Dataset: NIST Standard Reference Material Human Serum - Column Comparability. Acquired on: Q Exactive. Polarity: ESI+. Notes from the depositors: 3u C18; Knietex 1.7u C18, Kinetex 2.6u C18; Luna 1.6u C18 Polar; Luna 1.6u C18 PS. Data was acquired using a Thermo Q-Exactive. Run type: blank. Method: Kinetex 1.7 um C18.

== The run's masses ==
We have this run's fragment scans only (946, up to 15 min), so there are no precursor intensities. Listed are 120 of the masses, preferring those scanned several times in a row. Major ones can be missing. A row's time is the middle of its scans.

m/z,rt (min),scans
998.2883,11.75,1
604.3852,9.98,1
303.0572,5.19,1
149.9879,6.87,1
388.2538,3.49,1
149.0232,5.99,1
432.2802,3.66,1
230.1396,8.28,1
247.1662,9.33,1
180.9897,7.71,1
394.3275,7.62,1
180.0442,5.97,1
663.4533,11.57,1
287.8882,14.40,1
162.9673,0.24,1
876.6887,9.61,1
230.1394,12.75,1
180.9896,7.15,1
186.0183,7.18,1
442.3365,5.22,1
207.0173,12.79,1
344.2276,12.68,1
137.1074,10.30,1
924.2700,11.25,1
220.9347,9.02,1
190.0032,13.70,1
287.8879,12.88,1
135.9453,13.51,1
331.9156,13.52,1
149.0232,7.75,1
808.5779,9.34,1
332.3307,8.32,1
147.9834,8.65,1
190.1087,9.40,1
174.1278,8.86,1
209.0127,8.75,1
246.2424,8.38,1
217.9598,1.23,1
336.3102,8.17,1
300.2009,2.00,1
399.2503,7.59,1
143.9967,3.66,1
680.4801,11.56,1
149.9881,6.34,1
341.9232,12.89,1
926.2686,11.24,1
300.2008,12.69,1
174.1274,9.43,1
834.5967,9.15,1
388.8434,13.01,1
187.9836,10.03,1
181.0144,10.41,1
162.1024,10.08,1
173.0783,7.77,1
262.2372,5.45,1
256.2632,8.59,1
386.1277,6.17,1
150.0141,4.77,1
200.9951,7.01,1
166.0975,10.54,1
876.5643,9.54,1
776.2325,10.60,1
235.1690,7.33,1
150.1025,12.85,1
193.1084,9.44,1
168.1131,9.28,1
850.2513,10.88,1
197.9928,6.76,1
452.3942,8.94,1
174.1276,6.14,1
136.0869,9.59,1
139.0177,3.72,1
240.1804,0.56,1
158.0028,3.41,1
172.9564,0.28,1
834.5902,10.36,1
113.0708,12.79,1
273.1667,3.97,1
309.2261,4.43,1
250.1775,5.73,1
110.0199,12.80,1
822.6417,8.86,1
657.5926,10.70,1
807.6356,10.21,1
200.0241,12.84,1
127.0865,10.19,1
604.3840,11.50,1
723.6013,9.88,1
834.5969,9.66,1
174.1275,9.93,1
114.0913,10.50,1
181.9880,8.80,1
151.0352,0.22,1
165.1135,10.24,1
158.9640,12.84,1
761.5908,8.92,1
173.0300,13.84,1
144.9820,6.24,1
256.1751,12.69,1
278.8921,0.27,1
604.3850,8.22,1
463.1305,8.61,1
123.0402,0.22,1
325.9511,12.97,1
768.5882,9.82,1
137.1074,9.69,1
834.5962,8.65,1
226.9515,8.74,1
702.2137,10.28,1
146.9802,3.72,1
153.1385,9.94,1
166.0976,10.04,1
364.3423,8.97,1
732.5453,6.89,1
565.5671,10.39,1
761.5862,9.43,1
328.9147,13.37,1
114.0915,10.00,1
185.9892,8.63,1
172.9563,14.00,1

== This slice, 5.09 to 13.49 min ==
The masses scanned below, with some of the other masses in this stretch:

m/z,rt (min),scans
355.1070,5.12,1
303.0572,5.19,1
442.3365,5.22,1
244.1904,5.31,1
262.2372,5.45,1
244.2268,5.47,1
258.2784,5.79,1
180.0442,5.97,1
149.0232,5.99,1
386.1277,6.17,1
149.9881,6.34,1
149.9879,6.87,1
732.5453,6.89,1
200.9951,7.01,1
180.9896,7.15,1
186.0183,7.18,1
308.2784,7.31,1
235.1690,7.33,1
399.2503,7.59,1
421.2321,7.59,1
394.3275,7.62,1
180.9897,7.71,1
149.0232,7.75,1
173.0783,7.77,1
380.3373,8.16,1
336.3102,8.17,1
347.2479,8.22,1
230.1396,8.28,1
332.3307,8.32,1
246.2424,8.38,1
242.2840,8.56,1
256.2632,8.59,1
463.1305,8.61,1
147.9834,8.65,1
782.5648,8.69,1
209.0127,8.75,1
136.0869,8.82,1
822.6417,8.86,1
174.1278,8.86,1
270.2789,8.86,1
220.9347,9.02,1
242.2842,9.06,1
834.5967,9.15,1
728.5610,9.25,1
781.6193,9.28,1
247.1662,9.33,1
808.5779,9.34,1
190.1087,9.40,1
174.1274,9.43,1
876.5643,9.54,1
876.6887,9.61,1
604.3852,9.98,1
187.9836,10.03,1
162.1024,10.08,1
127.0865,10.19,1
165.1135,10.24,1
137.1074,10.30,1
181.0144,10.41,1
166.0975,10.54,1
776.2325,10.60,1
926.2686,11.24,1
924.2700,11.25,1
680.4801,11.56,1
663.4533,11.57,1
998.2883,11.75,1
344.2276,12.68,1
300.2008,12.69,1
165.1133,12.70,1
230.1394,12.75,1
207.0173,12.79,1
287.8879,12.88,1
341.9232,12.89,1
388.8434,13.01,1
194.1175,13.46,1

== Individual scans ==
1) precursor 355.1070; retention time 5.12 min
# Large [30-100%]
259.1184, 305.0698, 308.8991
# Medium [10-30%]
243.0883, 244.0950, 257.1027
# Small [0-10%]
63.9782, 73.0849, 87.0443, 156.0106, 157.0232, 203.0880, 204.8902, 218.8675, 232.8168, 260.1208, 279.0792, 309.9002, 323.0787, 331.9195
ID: C14H19N4O5S+; most likely C14H18N4O5S as [M+H]+. No structure assigned.
Peaks: 305.0698 C13H13N4O3S+ | 259.1184 C13H15N4O2+ (CH4O3S lost) | 257.1027 C13H13N4O2+ | 244.0950 C12H12N4O2+• | 156.0106 C6H6NO2S+

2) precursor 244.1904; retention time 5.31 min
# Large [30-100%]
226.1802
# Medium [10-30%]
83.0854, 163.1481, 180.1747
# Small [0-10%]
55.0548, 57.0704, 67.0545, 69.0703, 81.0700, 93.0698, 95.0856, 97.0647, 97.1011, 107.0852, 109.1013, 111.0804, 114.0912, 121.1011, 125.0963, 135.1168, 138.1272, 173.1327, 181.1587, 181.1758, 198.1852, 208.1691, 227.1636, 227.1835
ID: C13H26NO3+; most likely C13H25NO3 as [M+H]+. No structure assigned.
Peaks: 226.1802 C13H24NO2+ (H2O lost) | 208.1691 C13H22NO+ (2 H2O lost) | 198.1852 C12H24NO+ (CH2O2 lost) | 181.1587 C12H21O+ (CH5NO2 lost) | 180.1747 C12H22N+ (CH2O2 + H2O lost) | 173.1327 C13H17+ | 163.1481 C12H19+ | 121.1011 C9H13+ | 107.0852 C8H11+ | 97.1011 C7H13+ | 95.0856 C7H11+ | 83.0854 C6H11+ | 81.0700 C6H9+ | 67.0545 C5H7+
Candidates for C13H25NO3 [M+H]+, with the chance of each: 21% 13-amino-13-oxotridecanoic acid, NC(=O)CCCCCCCCCCCC(=O)O (in silico) | 79% none of these

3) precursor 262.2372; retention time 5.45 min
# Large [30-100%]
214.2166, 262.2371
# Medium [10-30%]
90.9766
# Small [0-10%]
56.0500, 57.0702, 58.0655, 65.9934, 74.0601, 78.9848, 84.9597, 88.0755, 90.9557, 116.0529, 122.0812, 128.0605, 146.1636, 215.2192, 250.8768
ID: Ion formula C14H32NO3+; adduct and structure open. Class: Organonitrogen compounds.
Peaks: 262.2371 precursor | 214.2166 C13H28NO+ (CH4O2 lost) | 122.0812 C4H12NO3+ | 88.0755 C4H10NO+ | 74.0601 C3H8NO+ | 58.0655 C3H8N+ | 57.0702 C4H9+ | 56.0500 C3H6N+
Candidates for C14H32NO3 [M]+, with the chance of each: 15% CCCCCCCCCC[N+](O)(CCO)CCO (in silico) | 85% none of these

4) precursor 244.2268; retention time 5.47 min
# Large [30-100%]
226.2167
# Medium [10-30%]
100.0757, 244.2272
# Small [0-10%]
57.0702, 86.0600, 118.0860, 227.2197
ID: C14H30NO2+; most likely C14H29NO2 as [M+H]+. No structure assigned.
Peaks: 244.2272 precursor | 226.2167 C14H28NO+ (H2O lost) | 100.0757 C5H10NO+ | 86.0600 C4H8NO+

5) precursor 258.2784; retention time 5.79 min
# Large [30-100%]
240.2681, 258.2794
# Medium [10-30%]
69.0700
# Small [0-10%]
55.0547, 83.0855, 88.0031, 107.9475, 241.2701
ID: C16H36NO+; most likely C16H35NO as [M+H]+. No structure assigned.
Peaks: 258.2794 precursor | 240.2681 C16H34N+ (H2O lost) | 83.0855 C6H11+ | 69.0700 C5H9+ | 55.0547 C4H7+
Candidates for C16H35NO [M+H]+, with the chance of each: 22% 1-aminohexadecan-2-ol, CCCCCCCCCCCCCCC(O)CN | 3% CCCCCCCCCCCCC(O)CCCN (in silico) | 75% none of these

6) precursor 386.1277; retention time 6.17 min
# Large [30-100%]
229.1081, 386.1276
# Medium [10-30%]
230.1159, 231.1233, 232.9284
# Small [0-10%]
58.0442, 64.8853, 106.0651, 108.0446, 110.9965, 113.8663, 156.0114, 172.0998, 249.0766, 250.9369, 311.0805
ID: C18H20N5O3S+; most likely C18H19N5O3S as [M+H]+. No structure assigned.
Peaks: 386.1276 precursor | 249.0766 C14H9N4O+ | 231.1233 C12H15N4O+ | 230.1159 C12H14N4O+• | 229.1081 C12H13N4O+ | 156.0114 C6H6NO2S+ | 108.0446 C6H6NO+ | 106.0651 C7H8N+
Candidates for C18H19N5O3S [M+H]+, with the chance of each: 11% Nc1ccc(S(=O)(=O)Nc2nc3ccccc3nc2N2CCOCC2)cc1 | 89% none of these

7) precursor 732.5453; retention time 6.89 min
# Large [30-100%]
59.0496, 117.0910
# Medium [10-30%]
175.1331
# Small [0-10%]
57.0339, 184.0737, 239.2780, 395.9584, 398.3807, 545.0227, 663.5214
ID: Best structure, with high confidence: PPG (12), CC(O)COC(C)COC(C)COC(C)COC(C)COC(C)COC(C)COC(C)COC(C)COC(C)COC(C)COC(C)CO (C36H74O13, [M+NH4]+). Class: Organooxygen compounds.
Peaks: 175.1331 C9H19O3+ | 117.0910 C6H13O2+ | 59.0496 C3H7O+ | 57.0339 C3H5O+
Candidates for C36H74O13 [M+NH4]+, with the chance of each: 94% PPG (12), CC(O)COC(C)COC(C)COC(C)COC(C)COC(C)COC(C)COC(C)COC(C)COC(C)COC(C)COC(C)CO | 6% none of these

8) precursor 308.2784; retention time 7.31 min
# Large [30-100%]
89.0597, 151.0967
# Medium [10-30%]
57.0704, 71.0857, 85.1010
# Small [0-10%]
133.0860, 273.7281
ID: C16H38NO4+; most likely C16H34O4 as [M+NH4]+. No structure assigned.
Peaks: 151.0967 C6H15O4+ | 85.1010 C6H13+ | 71.0857 C5H11+ | 57.0704 C4H9+
Candidates for C16H34O4 [M+NH4]+, with the chance of each: 49% 2-[2-(2-decoxyethoxy)ethoxy]ethanol, CCCCCCCCCCOCCOCCOCCO | 14% 2-[2-[2-(8-methylnonoxy)ethoxy]ethoxy]ethanol, CC(C)CCCCCCCOCCOCCOCCO | 6% 2-[2-[2-(3-methylnonoxy)ethoxy]ethoxy]ethanol, CCCCCCC(C)CCOCCOCCOCCO | 4% 2-[2-[2-(7-methylnonoxy)ethoxy]ethoxy]ethanol, CCC(C)CCCCCCOCCOCCOCCO | 27% none of these

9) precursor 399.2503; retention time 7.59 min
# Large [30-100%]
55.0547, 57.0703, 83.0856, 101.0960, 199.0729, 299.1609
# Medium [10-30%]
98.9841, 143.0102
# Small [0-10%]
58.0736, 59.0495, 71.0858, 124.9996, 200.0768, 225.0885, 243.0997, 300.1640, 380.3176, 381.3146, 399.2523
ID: Best structure, with high confidence: Tri(butoxyethyl)phosphate, CCCCOCCOP(=O)(OCCOCCCC)OCCOCCCC (C18H39O7P, [M+H]+).
Peaks: 399.2523 precursor | 299.1609 C12H28O6P+ from *OP(=O)(OCCOCCCC)OCCOCCCC | 199.0729 C6H16O5P+ | 143.0102 C2H8O5P+ | 124.9996 C2H6O4P+ | 101.0960 C6H13O+ from *CCOCCCC | 98.9841 H4O4P+ | 83.0856 C6H11+ | 59.0495 C3H7O+ | 57.0703 C4H9+ from *CCCC | 55.0547 C4H7+
Candidates for C18H39O7P [M+H]+, with the chance of each: 97% Tri(butoxyethyl)phosphate, CCCCOCCOP(=O)(OCCOCCCC)OCCOCCCC | 3% none of these

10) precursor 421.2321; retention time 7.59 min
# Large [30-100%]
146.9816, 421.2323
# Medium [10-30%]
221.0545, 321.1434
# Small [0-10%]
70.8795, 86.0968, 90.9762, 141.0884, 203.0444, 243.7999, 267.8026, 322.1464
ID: Appears at about the same time as scan 9, and the two masses fit one molecule, C18H39O7P, as [M+H]+ there and [M+Na]+ here. The ion is then C18H39NaO7P+.
Peaks: 421.2323 precursor | 321.1434 C12H27NaO6P+ | 221.0545 C6H15NaO5P+ | 203.0444 C6H13NaO4P+ | 146.9816 C2H5NaO4P+
Candidates for C18H39O7P [M+Na]+, with the chance of each: 17% Tri(butoxyethyl)phosphate, CCCCOCCOP(=O)(OCCOCCCC)OCCOCCCC | 83% none of these

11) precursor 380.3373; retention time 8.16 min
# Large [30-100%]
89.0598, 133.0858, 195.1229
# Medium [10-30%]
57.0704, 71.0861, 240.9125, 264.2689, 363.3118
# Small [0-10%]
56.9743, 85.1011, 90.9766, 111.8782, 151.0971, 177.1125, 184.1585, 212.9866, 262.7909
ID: Ion formula C20H46NO5+; adduct and structure open.
Peaks: 363.3118 C20H43O5+ (NH3 lost) | 264.2689 C18H34N+ | 195.1229 C8H19O5+ | 151.0971 C6H15O4+ | 85.1011 C6H13+ | 71.0861 C5H11+ | 57.0704 C4H9+

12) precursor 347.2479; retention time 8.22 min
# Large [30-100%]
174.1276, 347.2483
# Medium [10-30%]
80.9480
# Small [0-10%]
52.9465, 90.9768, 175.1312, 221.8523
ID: Ion formula C24H31N2+; adduct and structure open.
Peaks: 347.2483 precursor | 174.1276 C12H16N+

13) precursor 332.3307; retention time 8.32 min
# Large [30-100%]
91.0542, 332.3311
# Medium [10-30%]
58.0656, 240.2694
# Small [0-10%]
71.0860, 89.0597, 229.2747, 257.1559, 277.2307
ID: [M]+ of C23H42N: Benzyl-dimethyl-tetradecylammonium, CCCCCCCCCCCCCC[N+](C)(C)Cc1ccccc1, or an isomer much like it. Class: Benzene and substituted derivatives.
Peaks: 332.3311 precursor | 240.2694 C16H34N+ (C7H8 lost) | 91.0542 C7H7+ | 71.0860 C5H11+ | 58.0656 C3H8N+
Candidates for C23H42N [M]+, with the chance of each: 48% Benzyl-dimethyl-tetradecylammonium, CCCCCCCCCCCCCC[N+](C)(C)Cc1ccccc1 | 52% none of these

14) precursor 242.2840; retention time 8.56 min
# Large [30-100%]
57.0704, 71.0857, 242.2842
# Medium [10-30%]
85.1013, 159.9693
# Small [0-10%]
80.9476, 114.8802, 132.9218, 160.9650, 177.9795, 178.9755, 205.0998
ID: Ion formula C16H36N+; adduct and structure open.
Peaks: 242.2842 precursor | 85.1013 C6H13+ | 71.0857 C5H11+ | 57.0704 C4H9+

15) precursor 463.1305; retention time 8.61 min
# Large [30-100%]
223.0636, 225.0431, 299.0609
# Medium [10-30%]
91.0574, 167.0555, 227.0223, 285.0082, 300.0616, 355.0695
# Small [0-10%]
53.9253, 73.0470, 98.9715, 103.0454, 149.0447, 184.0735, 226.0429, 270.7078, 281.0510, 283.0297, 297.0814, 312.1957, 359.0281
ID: Reads as siloxane background ion.

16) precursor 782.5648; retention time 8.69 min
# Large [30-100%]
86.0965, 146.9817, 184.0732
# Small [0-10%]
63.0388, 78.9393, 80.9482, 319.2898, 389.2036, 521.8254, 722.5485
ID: Ion formula C42H82NNaO8P+; adduct and structure open. Class: Glycerophospholipids.
Peaks: 146.9817 C2H5NaO4P+ | 86.0965 C5H12N+

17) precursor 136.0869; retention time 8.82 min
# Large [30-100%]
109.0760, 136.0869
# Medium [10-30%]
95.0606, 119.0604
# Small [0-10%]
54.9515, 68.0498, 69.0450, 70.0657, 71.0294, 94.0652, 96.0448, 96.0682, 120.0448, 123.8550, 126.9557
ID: Ion formula C7H10N3+; adduct and structure open.
Peaks: 136.0869 precursor | 119.0604 C7H7N2+ (NH3 lost) | 109.0760 C6H9N2+ (HCN lost) | 95.0606 C5H7N2+ (C2H3N lost) | 94.0652 C6H8N+ (CH2N2 lost) | 70.0657 C4H8N+ (C3H2N2 lost) | 69.0450 C3H5N2+ (C4H5N lost) | 68.0498 C4H6N+ (C3H4N2 lost)

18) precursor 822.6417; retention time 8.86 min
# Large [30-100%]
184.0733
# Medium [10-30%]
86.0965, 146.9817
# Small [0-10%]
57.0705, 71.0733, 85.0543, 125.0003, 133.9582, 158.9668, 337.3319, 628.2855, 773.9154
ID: C48H89NO7P+; most likely C48H88NO7P as [M+H]+. No structure assigned. Class: Glycerophospholipids.
Peaks: 184.0733 C5H15NO4P+ | 125.0003 C2H6O4P+ | 86.0965 C5H12N+

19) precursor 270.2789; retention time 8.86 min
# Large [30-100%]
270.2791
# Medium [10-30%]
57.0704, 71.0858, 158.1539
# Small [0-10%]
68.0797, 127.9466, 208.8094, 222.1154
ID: C17H36NO+; most likely C17H35NO as [M+H]+. No structure assigned.
Peaks: 270.2791 precursor | 158.1539 C9H20NO+ | 71.0858 C5H11+ | 57.0704 C4H9+
Candidates for C17H35NO [M+H]+, with the chance of each: 28% N,N-bis(2-ethylhexyl)formamide, CCCCC(CC)CN(C=O)CC(CC)CCCC | 6% N,N-dioctylformamide, CCCCCCCCN(C=O)CCCCCCCC | 4% N-octylnonanamide, CCCCCCCCNC(=O)CCCCCCCC | 62% none of these

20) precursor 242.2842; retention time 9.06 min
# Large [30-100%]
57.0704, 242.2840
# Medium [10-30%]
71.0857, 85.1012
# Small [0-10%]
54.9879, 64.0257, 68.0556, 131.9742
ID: Ion formula C16H36N+; adduct and structure open.
Peaks: 242.2840 precursor | 85.1012 C6H13+ | 71.0857 C5H11+ | 57.0704 C4H9+

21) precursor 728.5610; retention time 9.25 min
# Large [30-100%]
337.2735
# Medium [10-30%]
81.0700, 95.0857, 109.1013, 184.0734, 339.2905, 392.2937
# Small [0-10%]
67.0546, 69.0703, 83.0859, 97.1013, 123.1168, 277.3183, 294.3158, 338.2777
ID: Level 3: C41H78NO7P | [M+H]+ | PE O-36:3 or isomer.
Peaks: 339.2905 C21H39O3+ | 337.2735 C21H37O3+ | 294.3158 C20H40N+ | 123.1168 C9H15+ | 109.1013 C8H13+ | 97.1013 C7H13+ | 95.0857 C7H11+

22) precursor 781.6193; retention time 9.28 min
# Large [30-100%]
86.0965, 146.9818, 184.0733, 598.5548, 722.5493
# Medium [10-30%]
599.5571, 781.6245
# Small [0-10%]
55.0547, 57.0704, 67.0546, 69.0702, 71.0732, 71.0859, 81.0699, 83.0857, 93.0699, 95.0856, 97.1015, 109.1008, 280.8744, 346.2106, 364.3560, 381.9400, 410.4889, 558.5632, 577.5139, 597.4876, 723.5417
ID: [M+Na]+ of SM 38:1;O2, C43H87N2O6P.
Peaks: 781.6245 precursor | 723.5417 C39H77N2NaO6P+ (C4H10 lost) | 146.9818 C2H5NaO4P+ | 95.0856 C7H11+ | 86.0965 C5H12N+ | 81.0699 C6H9+ | 69.0702 C5H9+

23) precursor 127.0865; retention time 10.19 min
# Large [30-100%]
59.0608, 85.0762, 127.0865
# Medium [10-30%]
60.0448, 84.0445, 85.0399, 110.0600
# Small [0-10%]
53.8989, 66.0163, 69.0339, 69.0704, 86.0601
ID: Ion formula C6H11N2O+; adduct and structure open.
Peaks: 127.0865 precursor | 110.0600 C6H8NO+ (NH3 lost) | 86.0601 C4H8NO+ (C2H3N lost) | 85.0762 C4H9N2+ (C2H2O lost) | 85.0399 C3H5N2O+ (C3H6 lost) | 84.0445 C4H6NO+ (C2H5N lost) | 69.0704 C5H9+ (CH2N2O lost) | 69.0339 C4H5O+ (C2H6N2 lost) | 60.0448 C2H6NO+ (C4H5N lost) | 59.0608 C2H7N2+ (C4H4O lost)

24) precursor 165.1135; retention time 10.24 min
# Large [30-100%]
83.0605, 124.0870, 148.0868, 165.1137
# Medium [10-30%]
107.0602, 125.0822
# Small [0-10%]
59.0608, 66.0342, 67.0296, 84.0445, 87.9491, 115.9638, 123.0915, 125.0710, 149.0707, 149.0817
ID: Ion formula C8H13N4+; adduct and structure open.
Peaks: 165.1137 precursor | 148.0868 C8H10N3+ (NH3 lost) | 125.0822 C5H9N4+ (C3H4 lost) | 124.0870 C6H10N3+ (C2H3N lost) | 123.0915 C7H11N2+ (CH2N2 lost) | 107.0602 C6H7N2+ (C2H6N2 lost) | 83.0605 C4H7N2+ (C4H6N2 lost) | 59.0608 C2H7N2+

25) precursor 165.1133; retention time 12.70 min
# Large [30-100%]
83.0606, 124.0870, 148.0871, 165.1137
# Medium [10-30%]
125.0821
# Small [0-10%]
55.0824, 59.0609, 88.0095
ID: Ion formula C8H13N4+; adduct and structure open.
Peaks: 165.1137 precursor | 148.0871 C8H10N3+ (NH3 lost) | 125.0821 C5H9N4+ (C3H4 lost) | 124.0870 C6H10N3+ (C2H3N lost) | 83.0606 C4H7N2+ (C4H6N2 lost) | 59.0609 C2H7N2+

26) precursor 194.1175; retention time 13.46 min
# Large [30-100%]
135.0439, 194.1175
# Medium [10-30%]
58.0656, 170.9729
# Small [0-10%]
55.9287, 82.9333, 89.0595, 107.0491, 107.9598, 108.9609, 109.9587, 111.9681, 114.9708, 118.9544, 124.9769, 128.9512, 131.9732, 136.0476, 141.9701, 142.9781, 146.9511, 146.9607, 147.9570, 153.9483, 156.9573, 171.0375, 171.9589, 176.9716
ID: Ion formula C11H16NO2+; adduct and structure open.
Peaks: 194.1175 precursor | 135.0439 C8H7O2+ (C3H9N lost) | 107.0491 C7H7O+ (C4H9NO lost) | 58.0656 C3H8N+
Candidates, with the chance of each: 6% 4-[2-(methylamino)propyl]benzoic acid, CNC(C)Cc1ccc(C(=O)O)cc1 as [M+H]+ | 6% 3,4-Methylenedioxy-N-methylamphetamine (MDMA), CNC(C)Cc1ccc2c(c1)OCO2 as [M+H]+ | 5% (4-carboxyphenyl)methyl-trimethylazanium, C[N+](C)(C)Cc1ccc(C(=O)O)cc1 as [M]+ | 83% none of these

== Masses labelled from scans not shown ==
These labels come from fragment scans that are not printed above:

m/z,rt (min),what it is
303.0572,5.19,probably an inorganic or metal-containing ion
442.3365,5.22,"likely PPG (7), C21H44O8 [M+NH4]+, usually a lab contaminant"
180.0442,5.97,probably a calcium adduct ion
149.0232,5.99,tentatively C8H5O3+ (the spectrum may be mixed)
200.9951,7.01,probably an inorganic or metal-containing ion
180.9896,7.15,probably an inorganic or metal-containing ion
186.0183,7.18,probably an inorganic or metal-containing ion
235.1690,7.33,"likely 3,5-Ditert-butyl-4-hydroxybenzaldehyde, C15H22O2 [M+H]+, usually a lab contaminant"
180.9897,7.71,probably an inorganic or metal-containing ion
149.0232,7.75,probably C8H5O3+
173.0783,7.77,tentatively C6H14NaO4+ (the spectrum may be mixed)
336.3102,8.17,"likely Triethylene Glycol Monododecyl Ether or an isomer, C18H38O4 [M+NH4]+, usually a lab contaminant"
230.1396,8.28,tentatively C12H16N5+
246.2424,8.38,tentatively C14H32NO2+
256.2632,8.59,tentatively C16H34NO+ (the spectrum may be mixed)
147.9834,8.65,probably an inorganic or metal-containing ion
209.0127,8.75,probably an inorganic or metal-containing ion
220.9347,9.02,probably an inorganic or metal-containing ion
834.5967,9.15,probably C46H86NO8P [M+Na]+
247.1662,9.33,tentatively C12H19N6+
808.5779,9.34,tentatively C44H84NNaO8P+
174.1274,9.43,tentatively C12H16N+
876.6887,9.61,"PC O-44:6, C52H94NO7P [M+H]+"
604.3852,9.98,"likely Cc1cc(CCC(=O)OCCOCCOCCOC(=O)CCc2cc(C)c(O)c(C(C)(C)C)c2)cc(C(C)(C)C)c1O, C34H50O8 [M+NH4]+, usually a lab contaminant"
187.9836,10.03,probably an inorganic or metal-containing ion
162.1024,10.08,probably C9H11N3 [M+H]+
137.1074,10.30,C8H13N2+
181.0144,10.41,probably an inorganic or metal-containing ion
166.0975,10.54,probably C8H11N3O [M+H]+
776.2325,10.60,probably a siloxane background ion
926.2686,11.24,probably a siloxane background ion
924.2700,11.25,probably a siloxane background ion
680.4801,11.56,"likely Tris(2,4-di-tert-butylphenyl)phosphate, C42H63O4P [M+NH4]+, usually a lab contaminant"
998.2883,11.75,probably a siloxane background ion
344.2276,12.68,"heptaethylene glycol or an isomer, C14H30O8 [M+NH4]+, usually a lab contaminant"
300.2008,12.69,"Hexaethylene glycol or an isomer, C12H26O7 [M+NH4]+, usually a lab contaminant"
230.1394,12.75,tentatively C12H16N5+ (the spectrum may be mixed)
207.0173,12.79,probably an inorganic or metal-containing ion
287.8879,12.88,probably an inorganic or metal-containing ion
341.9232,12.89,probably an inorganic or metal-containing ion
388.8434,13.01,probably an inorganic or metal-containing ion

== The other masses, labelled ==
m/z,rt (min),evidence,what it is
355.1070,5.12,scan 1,probably C14H18N4O5S [M+H]+
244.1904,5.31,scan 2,probably C13H25NO3 [M+H]+
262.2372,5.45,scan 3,C14H32NO3+
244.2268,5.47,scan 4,probably C14H29NO2 [M+H]+
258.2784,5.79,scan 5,probably C16H35NO [M+H]+
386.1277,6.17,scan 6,probably C18H19N5O3S [M+H]+
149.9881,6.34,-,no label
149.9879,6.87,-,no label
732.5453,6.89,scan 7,"PPG (12), C36H74O13 [M+NH4]+, usually a lab contaminant"
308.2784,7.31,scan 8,probably C16H34O4 [M+NH4]+
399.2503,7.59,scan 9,"Tri(butoxyethyl)phosphate, C18H39O7P [M+H]+, usually a lab contaminant"
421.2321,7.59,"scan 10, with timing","probably [M+Na]+ of the molecule that gives 399.2503 (Tri(butoxyethyl)phosphate), usually a lab contaminant"
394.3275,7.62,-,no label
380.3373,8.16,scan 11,C20H46NO5+
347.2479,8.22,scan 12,C24H31N2+
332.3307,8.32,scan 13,"Benzyl-dimethyl-tetradecylammonium or an isomer, C23H42N [M]+, usually a lab contaminant"
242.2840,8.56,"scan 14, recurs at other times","C16H36N+ (perhaps background, or a peak's tail)"
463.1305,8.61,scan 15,probably a siloxane background ion
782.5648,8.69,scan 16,C42H82NNaO8P+
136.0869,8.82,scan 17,C7H10N3+
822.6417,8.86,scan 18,probably C48H88NO7P [M+H]+
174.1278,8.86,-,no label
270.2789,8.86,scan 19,probably C17H35NO [M+H]+
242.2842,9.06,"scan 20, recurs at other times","C16H36N+ (perhaps background, or a peak's tail)"
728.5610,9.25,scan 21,"tentatively PE O-36:3 or an isomer, C41H78NO7P [M+H]+"
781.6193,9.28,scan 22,"SM 38:1;O2, C43H87N2O6P [M+Na]+"
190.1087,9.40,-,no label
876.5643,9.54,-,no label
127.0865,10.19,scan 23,C6H11N2O+
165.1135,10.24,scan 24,C8H13N4+
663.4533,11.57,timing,"probably [M+H]+ of the molecule that gives 680.4801 (likely Tris(2,4-di-tert-butylphenyl)phosphate), usually a lab contaminant"
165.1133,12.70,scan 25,C8H13N4+
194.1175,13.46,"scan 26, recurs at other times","C11H16NO2+ (perhaps background, or a peak's tail)"

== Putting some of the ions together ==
- At 7.59 min, 2 masses probably come from one molecule, Tri(butoxyethyl)phosphate (C18H39O7P), usually a lab contaminant: 399.2503 [M+H]+ and 421.2321 [M+Na]+.
- At 11.56 min, 2 masses probably come from one molecule, likely Tris(2,4-di-tert-butylphenyl)phosphate (C42H63O4P), usually a lab contaminant: 680.4801 [M+NH4]+ and 663.4533 [M+H]+.